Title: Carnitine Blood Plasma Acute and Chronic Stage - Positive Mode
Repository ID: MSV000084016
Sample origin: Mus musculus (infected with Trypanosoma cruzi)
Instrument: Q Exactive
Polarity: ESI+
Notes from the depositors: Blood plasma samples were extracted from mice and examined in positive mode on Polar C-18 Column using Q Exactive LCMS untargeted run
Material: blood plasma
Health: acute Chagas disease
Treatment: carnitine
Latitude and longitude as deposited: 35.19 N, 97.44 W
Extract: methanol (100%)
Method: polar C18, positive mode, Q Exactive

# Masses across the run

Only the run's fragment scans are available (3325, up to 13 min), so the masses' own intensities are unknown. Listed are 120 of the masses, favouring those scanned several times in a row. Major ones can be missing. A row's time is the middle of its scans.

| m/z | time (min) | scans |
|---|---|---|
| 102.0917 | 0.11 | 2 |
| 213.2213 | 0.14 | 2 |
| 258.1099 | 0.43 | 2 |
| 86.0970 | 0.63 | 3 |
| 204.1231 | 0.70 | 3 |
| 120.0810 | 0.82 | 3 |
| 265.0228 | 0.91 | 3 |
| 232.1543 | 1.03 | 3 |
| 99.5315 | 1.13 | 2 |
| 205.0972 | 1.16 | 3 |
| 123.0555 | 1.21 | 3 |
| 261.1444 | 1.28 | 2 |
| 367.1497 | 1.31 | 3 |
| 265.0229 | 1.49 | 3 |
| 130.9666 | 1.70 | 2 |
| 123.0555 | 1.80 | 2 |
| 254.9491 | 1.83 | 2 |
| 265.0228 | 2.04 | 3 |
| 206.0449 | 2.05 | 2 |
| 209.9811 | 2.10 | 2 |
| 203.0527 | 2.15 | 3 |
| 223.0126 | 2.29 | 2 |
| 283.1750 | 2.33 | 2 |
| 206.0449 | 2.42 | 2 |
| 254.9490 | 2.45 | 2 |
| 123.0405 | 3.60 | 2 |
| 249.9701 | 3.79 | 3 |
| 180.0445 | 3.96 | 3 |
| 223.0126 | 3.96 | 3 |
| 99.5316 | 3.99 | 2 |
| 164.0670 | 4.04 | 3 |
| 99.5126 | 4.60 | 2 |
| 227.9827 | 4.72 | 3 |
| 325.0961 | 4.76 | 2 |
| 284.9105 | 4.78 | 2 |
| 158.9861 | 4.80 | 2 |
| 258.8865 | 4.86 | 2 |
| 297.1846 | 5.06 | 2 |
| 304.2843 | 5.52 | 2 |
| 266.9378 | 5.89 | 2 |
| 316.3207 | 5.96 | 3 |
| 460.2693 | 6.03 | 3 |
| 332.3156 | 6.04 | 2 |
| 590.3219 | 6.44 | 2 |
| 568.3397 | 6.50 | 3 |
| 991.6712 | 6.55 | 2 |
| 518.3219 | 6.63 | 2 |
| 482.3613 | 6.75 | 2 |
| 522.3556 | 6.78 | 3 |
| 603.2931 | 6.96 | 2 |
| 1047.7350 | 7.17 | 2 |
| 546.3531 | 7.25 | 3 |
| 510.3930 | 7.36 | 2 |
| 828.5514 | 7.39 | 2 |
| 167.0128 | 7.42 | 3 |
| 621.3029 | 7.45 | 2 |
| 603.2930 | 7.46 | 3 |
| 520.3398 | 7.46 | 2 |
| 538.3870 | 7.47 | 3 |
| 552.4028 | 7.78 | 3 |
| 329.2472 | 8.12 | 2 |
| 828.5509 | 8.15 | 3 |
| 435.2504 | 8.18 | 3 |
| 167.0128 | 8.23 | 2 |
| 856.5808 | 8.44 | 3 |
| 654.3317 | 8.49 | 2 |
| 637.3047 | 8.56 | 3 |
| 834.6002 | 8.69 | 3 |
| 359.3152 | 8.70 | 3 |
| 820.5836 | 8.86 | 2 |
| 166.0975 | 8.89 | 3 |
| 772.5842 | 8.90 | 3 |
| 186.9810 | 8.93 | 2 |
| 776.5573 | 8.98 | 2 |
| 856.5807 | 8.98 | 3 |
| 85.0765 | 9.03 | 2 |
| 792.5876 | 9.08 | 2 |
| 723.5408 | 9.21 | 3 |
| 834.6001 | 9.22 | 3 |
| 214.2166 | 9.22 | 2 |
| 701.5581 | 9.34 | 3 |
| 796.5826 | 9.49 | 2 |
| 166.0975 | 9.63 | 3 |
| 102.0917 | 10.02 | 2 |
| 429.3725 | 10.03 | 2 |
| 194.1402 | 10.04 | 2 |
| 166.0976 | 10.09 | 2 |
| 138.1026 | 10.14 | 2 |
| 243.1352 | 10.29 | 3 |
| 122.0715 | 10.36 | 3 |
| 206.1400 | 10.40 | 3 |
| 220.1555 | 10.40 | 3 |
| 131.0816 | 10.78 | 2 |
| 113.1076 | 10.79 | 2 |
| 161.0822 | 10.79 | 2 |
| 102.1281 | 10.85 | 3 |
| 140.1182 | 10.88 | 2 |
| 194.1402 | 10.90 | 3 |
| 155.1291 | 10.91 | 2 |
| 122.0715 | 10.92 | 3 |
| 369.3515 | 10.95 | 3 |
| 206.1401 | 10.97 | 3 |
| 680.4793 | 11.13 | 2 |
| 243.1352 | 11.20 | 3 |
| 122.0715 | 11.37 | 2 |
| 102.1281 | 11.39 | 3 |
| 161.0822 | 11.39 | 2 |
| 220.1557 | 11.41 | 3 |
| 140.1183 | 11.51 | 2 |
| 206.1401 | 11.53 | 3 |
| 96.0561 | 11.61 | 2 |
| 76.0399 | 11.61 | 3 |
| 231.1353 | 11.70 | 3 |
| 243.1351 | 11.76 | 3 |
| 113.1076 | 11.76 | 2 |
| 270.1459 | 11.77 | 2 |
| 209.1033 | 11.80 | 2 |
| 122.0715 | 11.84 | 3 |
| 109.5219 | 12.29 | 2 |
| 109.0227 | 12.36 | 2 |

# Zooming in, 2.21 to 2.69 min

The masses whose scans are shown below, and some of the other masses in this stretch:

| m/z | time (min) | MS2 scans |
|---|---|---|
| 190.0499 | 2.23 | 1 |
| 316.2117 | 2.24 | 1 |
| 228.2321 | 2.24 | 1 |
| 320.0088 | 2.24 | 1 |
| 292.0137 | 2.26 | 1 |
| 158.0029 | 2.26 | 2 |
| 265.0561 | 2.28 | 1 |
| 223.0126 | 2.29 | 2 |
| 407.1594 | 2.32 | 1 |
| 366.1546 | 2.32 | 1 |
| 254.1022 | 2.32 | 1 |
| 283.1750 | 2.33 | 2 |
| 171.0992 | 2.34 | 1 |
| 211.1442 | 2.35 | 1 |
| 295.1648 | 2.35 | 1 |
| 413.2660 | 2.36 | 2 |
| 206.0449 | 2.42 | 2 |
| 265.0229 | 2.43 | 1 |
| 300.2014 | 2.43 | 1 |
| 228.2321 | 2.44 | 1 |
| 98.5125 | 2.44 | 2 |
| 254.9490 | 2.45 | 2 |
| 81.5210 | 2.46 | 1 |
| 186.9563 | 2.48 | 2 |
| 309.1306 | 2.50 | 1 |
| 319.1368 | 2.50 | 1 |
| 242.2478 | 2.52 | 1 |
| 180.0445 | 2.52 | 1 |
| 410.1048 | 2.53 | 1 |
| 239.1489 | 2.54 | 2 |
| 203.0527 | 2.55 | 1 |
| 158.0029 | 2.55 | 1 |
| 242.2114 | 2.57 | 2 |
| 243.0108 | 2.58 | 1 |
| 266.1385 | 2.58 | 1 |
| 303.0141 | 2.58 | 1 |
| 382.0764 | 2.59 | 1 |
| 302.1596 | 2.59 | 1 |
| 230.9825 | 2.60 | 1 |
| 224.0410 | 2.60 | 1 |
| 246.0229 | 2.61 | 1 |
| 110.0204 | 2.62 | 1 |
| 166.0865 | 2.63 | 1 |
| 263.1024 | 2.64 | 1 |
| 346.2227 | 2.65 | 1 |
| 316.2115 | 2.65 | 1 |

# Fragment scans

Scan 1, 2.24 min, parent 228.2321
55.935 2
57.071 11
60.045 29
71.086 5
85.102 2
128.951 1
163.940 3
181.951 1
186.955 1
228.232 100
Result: C14H30NO+; most likely C14H29NO as [M+H]+. No structure assigned.
Assigned peaks:
57.071 = C4H9+
60.045 = C2H6NO+
71.086 = C5H11+
85.102 = C6H13+
228.232 = C14H30NO+ (precursor)
Possible structures for C14H29NO [M+H]+ (probability):
N-dodecylacetamide, CCCCCCCCCCCCNC(C)=O: 0.48
other: 0.52

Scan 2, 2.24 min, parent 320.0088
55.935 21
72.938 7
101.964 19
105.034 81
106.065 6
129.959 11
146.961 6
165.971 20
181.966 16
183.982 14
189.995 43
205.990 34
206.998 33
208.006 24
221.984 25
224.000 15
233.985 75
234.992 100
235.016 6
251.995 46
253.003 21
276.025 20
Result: Likely iron adduct ion: FeC12H12N2O5+.

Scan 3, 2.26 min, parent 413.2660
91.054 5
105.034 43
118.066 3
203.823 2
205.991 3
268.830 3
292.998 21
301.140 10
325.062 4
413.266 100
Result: Ion formula probably C24H38NaO4+.
Assigned peaks:
91.054 = C7H7+
105.034 = C7H5O+
413.266 = C24H38NaO4+ (precursor)

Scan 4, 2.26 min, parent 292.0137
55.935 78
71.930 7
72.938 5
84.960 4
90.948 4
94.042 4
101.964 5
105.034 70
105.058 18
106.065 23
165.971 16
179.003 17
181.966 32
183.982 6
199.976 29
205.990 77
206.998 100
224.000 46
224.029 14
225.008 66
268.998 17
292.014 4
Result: Likely iron adduct ion: FeC11H12N2O4+.

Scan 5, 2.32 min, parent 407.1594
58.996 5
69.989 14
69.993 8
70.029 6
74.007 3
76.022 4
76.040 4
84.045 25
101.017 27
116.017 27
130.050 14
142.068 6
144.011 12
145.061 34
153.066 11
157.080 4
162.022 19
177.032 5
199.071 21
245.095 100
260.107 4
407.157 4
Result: Ion formula probably C15H27N4O7S+.
Assigned peaks:
58.996 = C2H3S+
69.993 = C2NO2+
70.029 = C3H4NO+
76.040 = C2H6NO2+
84.045 = C4H6NO+
101.017 = C3H5N2S+
116.017 = C4H6NOS+
130.050 = C5H8NO3+
142.068 = C7H12NS+
144.011 = C5H6NO2S+
145.061 = C5H9N2O3+
153.066 = C7H9N2O2+
162.022 = C5H8NO3S+
199.071 = C8H11N2O4+
245.095 = C10H17N2O3S+
407.157 = C15H27N4O7S+ (precursor)

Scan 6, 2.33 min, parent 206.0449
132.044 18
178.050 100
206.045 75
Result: Tentatively xanthurenic acid, O=C(O)c1cc(O)c2cccc(O)c2n1 (C10H7NO4, [M+H]+). Likely class: Quinolines and derivatives.
Assigned peaks:
132.044 = C8H6NO+ (loss of C2H2O3)
178.050 = C9H8NO3+ (loss of CO)
206.045 = C10H8NO4+ (precursor)
Possible structures for C10H7NO4 [M+H]+ (probability):
xanthurenic acid, O=C(O)c1cc(O)c2cccc(O)c2n1: 0.66
other: 0.34

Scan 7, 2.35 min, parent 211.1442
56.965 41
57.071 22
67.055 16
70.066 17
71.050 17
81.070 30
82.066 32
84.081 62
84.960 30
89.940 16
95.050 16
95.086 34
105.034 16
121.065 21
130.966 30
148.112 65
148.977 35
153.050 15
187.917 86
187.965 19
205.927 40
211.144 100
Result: Ion formula probably C11H19N2O2+. Another ion of the same compound would help confirm this.
Assigned peaks:
57.071 = C4H9+
67.055 = C5H7+
70.066 = C4H8N+
71.050 = C4H7O+
81.070 = C6H9+
82.066 = C5H8N+
84.081 = C5H10N+
95.050 = C6H7O+
95.086 = C7H11+
105.034 = C7H5O+
121.065 = C8H9O+ (loss of C3H10N2O)
148.112 = C10H14N+ (loss of CH5NO2)
211.144 = C11H19N2O2+ (precursor)

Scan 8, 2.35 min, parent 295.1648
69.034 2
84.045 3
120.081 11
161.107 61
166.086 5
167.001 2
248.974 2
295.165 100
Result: Likely H-Tyr-Leu-OH, CC(C)CC(NC(=O)C(N)Cc1ccc(O)cc1)C(=O)O or a close isomer (C15H22N2O4, [M+H]+). A better scan would help confirm this.
Assigned peaks:
84.045 = C4H6NO+
120.081 = C8H10N+
161.107 = C10H13N2+
166.086 = C9H12NO2+
295.165 = C15H23N2O4+ (precursor)
Possible structures for C15H22N2O4 [M+H]+ (probability):
H-Tyr-Leu-OH, CC(C)CC(NC(=O)C(N)Cc1ccc(O)cc1)C(=O)O: 0.29
H-Tyr-Ile-OH, CCC(C)C(NC(=O)C(N)Cc1ccc(O)cc1)C(=O)O: 0.07
other: 0.64

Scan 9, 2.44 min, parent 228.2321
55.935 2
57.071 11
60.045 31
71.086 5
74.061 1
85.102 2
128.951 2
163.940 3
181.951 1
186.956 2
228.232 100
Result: C14H30NO+; most likely C14H29NO as [M+H]+. No structure assigned.
Assigned peaks:
57.071 = C4H9+
60.045 = C2H6NO+
71.086 = C5H11+
85.102 = C6H13+
228.232 = C14H30NO+ (precursor)
Possible structures for C14H29NO [M+H]+ (probability):
N-dodecylacetamide, CCCCCCCCCCCCNC(C)=O: 0.48
other: 0.52

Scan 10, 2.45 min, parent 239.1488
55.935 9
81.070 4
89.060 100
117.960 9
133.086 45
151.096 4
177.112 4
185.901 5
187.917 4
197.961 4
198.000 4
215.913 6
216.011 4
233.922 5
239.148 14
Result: Composition C10H23O6+; not identified further. Likely class: Organooxygen compounds. May be an in-source fragment.
Assigned peaks:
89.060 = C4H9O2+
133.086 = C6H13O3+
177.112 = C8H17O4+ (loss of C2H6O2)
239.148 = C10H23O6+ (precursor)

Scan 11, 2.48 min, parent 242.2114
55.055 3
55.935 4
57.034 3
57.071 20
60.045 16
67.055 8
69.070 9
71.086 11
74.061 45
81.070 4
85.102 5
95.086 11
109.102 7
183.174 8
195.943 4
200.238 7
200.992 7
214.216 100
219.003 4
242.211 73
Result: Composition C14H28NO2+; not identified further.
Assigned peaks:
57.071 = C4H9+
60.045 = C2H6NO+
67.055 = C5H7+
69.070 = C5H9+
71.086 = C5H11+
74.061 = C3H8NO+
81.070 = C6H9+
85.102 = C6H13+
95.086 = C7H11+
109.102 = C8H13+
183.174 = C12H23O+ (loss of C2H5NO)
214.216 = C13H28NO+ (loss of CO)
242.211 = C14H28NO2+ (precursor)

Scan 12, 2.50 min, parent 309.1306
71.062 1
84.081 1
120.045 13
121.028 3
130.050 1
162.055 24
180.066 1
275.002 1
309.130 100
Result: Ion formula probably C14H22NaO6+. Another ion of the same compound would help confirm this.

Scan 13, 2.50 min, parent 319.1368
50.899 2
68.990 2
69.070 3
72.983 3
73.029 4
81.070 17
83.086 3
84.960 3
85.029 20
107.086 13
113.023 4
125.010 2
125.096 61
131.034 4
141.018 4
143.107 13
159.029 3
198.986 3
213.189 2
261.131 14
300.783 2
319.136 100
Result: By mass alone: 113.023 C5H5O3+, 107.086 C8H11+, 85.029 C4H5O2+, 81.070 C6H9+, 73.029 C3H5O2+, 69.070 C5H9+. Formula candidates: C18H23O3S+ 0.14. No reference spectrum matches.

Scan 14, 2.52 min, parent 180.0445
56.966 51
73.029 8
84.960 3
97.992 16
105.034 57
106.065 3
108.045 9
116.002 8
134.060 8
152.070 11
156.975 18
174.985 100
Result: By mass alone: 73.029 C3H5O2+. No formula scored well. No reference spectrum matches.

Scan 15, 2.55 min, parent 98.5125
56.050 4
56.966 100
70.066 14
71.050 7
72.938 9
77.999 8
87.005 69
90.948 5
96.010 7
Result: No formula scored well. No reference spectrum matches.

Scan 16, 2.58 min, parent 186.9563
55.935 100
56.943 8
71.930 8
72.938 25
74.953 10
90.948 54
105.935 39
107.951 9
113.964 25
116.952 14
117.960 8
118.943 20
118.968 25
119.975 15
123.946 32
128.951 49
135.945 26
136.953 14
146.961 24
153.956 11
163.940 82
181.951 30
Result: Likely inorganic or metal-containing ion.

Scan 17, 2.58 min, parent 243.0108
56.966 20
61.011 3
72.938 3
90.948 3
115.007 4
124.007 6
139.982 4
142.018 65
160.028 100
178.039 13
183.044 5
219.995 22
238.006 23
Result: Likely calcium adduct ion: CaC7H11N2O3S+.

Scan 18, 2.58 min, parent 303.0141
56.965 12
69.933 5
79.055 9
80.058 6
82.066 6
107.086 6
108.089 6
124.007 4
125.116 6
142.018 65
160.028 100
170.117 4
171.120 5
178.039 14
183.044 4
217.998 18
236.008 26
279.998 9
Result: By mass alone: 82.066 C5H8N+, 79.055 C6H7+. No formula scored well. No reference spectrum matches.

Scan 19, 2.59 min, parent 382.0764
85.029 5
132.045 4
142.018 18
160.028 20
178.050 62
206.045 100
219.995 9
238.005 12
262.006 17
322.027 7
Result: Neutral losses: C6H8O6 to 206.045. No formula scored well. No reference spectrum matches.

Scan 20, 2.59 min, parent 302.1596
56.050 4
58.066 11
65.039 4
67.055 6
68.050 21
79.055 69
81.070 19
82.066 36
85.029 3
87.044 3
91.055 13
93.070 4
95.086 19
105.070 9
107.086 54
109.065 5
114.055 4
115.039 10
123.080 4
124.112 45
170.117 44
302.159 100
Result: Ion formula probably C14H24NO6+. The call may need more than this one scan.
Assigned peaks:
65.039 = C5H5+
67.055 = C5H7+
79.055 = C6H7+
81.070 = C6H9+
85.029 = C4H5O2+
87.044 = C4H7O2+
91.055 = C7H7+
93.070 = C7H9+
95.086 = C7H11+
105.070 = C8H9+
107.086 = C8H11+
109.065 = C7H9O+
115.039 = C5H7O3+
123.080 = C8H11O+
170.117 = C9H16NO2+
302.159 = C14H24NO6+ (precursor)

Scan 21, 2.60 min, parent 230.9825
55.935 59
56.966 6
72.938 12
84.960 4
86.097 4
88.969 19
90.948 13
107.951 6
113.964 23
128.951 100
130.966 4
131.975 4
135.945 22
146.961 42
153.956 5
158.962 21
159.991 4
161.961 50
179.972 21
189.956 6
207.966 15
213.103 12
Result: Likely inorganic or metal-containing ion.

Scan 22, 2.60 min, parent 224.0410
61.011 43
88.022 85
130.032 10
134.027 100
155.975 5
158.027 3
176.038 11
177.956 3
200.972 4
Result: C7H14NO3S2+; most likely C7H13NO3S2 as [M+H]+. No structure assigned. Likely class: Carboxylic acids and derivatives.
Assigned peaks:
61.011 = C2H5S+
88.022 = C3H6NS+
130.032 = C5H8NOS+ (loss of C2H6O2S)
134.027 = C4H8NO2S+ (loss of C3H6OS)
176.038 = C6H10NO3S+ (loss of CH4S)
Possible structures for C7H13NO3S2 [M+H]+ (probability):
2-acetamido-3-(methylsulfanylmethylsulfanyl)propanoic acid, CSCSCC(NC(C)=O)C(=O)O: 0.45
other: 0.55

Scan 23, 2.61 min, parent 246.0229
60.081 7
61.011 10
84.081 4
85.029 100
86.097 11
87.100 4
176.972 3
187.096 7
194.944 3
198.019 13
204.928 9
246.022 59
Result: Elutes with scan 22, and the two masses fit one molecule, C7H13NO3S2, as [M+H]+ there and [M+Na]+ here. The ion is then C7H13NNaO3S2+.
Assigned peaks:
60.081 = C3H10N+
61.011 = C2H5S+
85.029 = C4H5O2+
86.097 = C5H12N+
246.022 = C7H13NNaO3S2+ (precursor)

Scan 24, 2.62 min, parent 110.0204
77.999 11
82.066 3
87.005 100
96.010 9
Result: Likely inorganic or metal-containing ion. A better scan would help confirm this.

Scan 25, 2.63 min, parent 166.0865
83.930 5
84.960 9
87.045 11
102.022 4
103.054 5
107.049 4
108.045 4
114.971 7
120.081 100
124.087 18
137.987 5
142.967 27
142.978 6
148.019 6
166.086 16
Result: Likely Phenylalanine, NC(Cc1ccccc1)C(=O)O (C9H11NO2, [M+H]+). Likely class: Carboxylic acids and derivatives.
Assigned peaks:
87.045 = C4H7O2+ (loss of C5H5N)
103.054 = C8H7+ (loss of CH5NO2)
108.045 = C6H6NO+ (loss of C3H6O)
120.081 = C8H10N+ phenylalanine immonium
166.086 = C9H12NO2+ (precursor)
Possible structures for C9H11NO2 [M+H]+ (probability):
Phenylalanine, NC(Cc1ccccc1)C(=O)O: 0.86
other: 0.14

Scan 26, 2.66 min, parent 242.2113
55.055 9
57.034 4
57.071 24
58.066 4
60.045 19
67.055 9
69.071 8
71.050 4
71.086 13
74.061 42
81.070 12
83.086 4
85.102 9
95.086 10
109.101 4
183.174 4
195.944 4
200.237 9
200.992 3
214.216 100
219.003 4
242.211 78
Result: Composition C14H28NO2+; not identified further.
Assigned peaks:
55.055 = C4H7+
57.071 = C4H9+
60.045 = C2H6NO+
67.055 = C5H7+
69.071 = C5H9+
71.050 = C4H7O+
71.086 = C5H11+
74.061 = C3H8NO+
81.070 = C6H9+
83.086 = C6H11+
85.102 = C6H13+
95.086 = C7H11+
183.174 = C12H23O+ (loss of C2H5NO)
214.216 = C13H28NO+ (loss of CO)
242.211 = C14H28NO2+ (precursor)

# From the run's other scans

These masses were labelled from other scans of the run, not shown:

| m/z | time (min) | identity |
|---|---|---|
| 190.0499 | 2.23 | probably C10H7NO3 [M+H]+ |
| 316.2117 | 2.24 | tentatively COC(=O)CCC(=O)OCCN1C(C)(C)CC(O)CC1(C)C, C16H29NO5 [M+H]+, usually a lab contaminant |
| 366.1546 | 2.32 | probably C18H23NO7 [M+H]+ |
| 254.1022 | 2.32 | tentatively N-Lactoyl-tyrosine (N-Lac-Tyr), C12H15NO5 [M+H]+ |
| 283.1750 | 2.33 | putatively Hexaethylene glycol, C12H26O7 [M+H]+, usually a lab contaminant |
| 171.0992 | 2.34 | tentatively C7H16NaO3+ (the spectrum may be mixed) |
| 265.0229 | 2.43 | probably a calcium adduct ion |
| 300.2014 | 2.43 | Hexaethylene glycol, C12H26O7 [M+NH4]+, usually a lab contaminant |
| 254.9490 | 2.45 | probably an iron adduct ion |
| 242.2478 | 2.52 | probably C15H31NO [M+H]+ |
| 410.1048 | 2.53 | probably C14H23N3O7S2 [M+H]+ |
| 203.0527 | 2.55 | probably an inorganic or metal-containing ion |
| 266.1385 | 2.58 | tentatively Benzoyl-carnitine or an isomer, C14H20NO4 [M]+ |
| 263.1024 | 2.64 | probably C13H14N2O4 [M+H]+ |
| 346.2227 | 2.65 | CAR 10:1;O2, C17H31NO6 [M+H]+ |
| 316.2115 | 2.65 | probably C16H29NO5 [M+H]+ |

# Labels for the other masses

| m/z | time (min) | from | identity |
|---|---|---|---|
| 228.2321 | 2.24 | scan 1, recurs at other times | probably C14H29NO [M+H]+ (perhaps background, or a peak's tail) |
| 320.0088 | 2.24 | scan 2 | probably an iron adduct ion |
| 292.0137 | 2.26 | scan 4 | probably an iron adduct ion |
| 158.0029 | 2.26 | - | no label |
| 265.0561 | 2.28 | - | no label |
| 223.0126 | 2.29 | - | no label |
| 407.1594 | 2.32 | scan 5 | tentatively C15H27N4O7S+ |
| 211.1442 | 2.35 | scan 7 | tentatively C11H19N2O2+ |
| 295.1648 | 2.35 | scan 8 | likely H-Tyr-Leu-OH or an isomer, C15H22N2O4 [M+H]+ |
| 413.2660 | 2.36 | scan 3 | tentatively C24H38NaO4+ |
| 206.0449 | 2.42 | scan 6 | tentatively xanthurenic acid, C10H7NO4 [M+H]+ |
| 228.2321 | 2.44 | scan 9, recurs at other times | probably C14H29NO [M+H]+ (perhaps background, or a peak's tail) |
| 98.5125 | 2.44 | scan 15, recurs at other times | no label (perhaps background, or a peak's tail) |
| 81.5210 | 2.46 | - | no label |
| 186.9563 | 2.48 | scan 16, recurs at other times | probably an inorganic or metal-containing ion (perhaps background, or a peak's tail) |
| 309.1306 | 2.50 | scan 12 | tentatively C14H22NaO6+ |
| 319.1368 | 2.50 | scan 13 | no label |
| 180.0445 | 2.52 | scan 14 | no label |
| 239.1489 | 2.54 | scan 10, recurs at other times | C10H23O6+ (perhaps background, or a peak's tail) |
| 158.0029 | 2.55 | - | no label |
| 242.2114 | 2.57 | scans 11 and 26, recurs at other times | C14H28NO2+ (perhaps background, or a peak's tail) |
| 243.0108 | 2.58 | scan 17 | probably a calcium adduct ion |
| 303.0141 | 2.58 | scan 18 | no label |
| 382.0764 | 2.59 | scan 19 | no label |
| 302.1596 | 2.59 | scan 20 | tentatively C14H24NO6+ |
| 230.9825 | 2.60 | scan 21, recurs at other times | probably an inorganic or metal-containing ion (perhaps background, or a peak's tail) |
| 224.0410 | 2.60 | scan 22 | probably C7H13NO3S2 [M+H]+ |
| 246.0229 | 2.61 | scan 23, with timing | probably [M+Na]+ of the molecule that gives 224.0410 (C7H13NO3S2) |
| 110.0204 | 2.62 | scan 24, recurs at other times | probably an inorganic or metal-containing ion (perhaps background, or a peak's tail) |
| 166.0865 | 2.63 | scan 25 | likely Phenylalanine, C9H11NO2 [M+H]+ |

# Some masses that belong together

- At 2.60 min, 2 masses probably come from one molecule, C7H13NO3S2: 224.0410 [M+H]+ and 246.0229 [M+Na]+.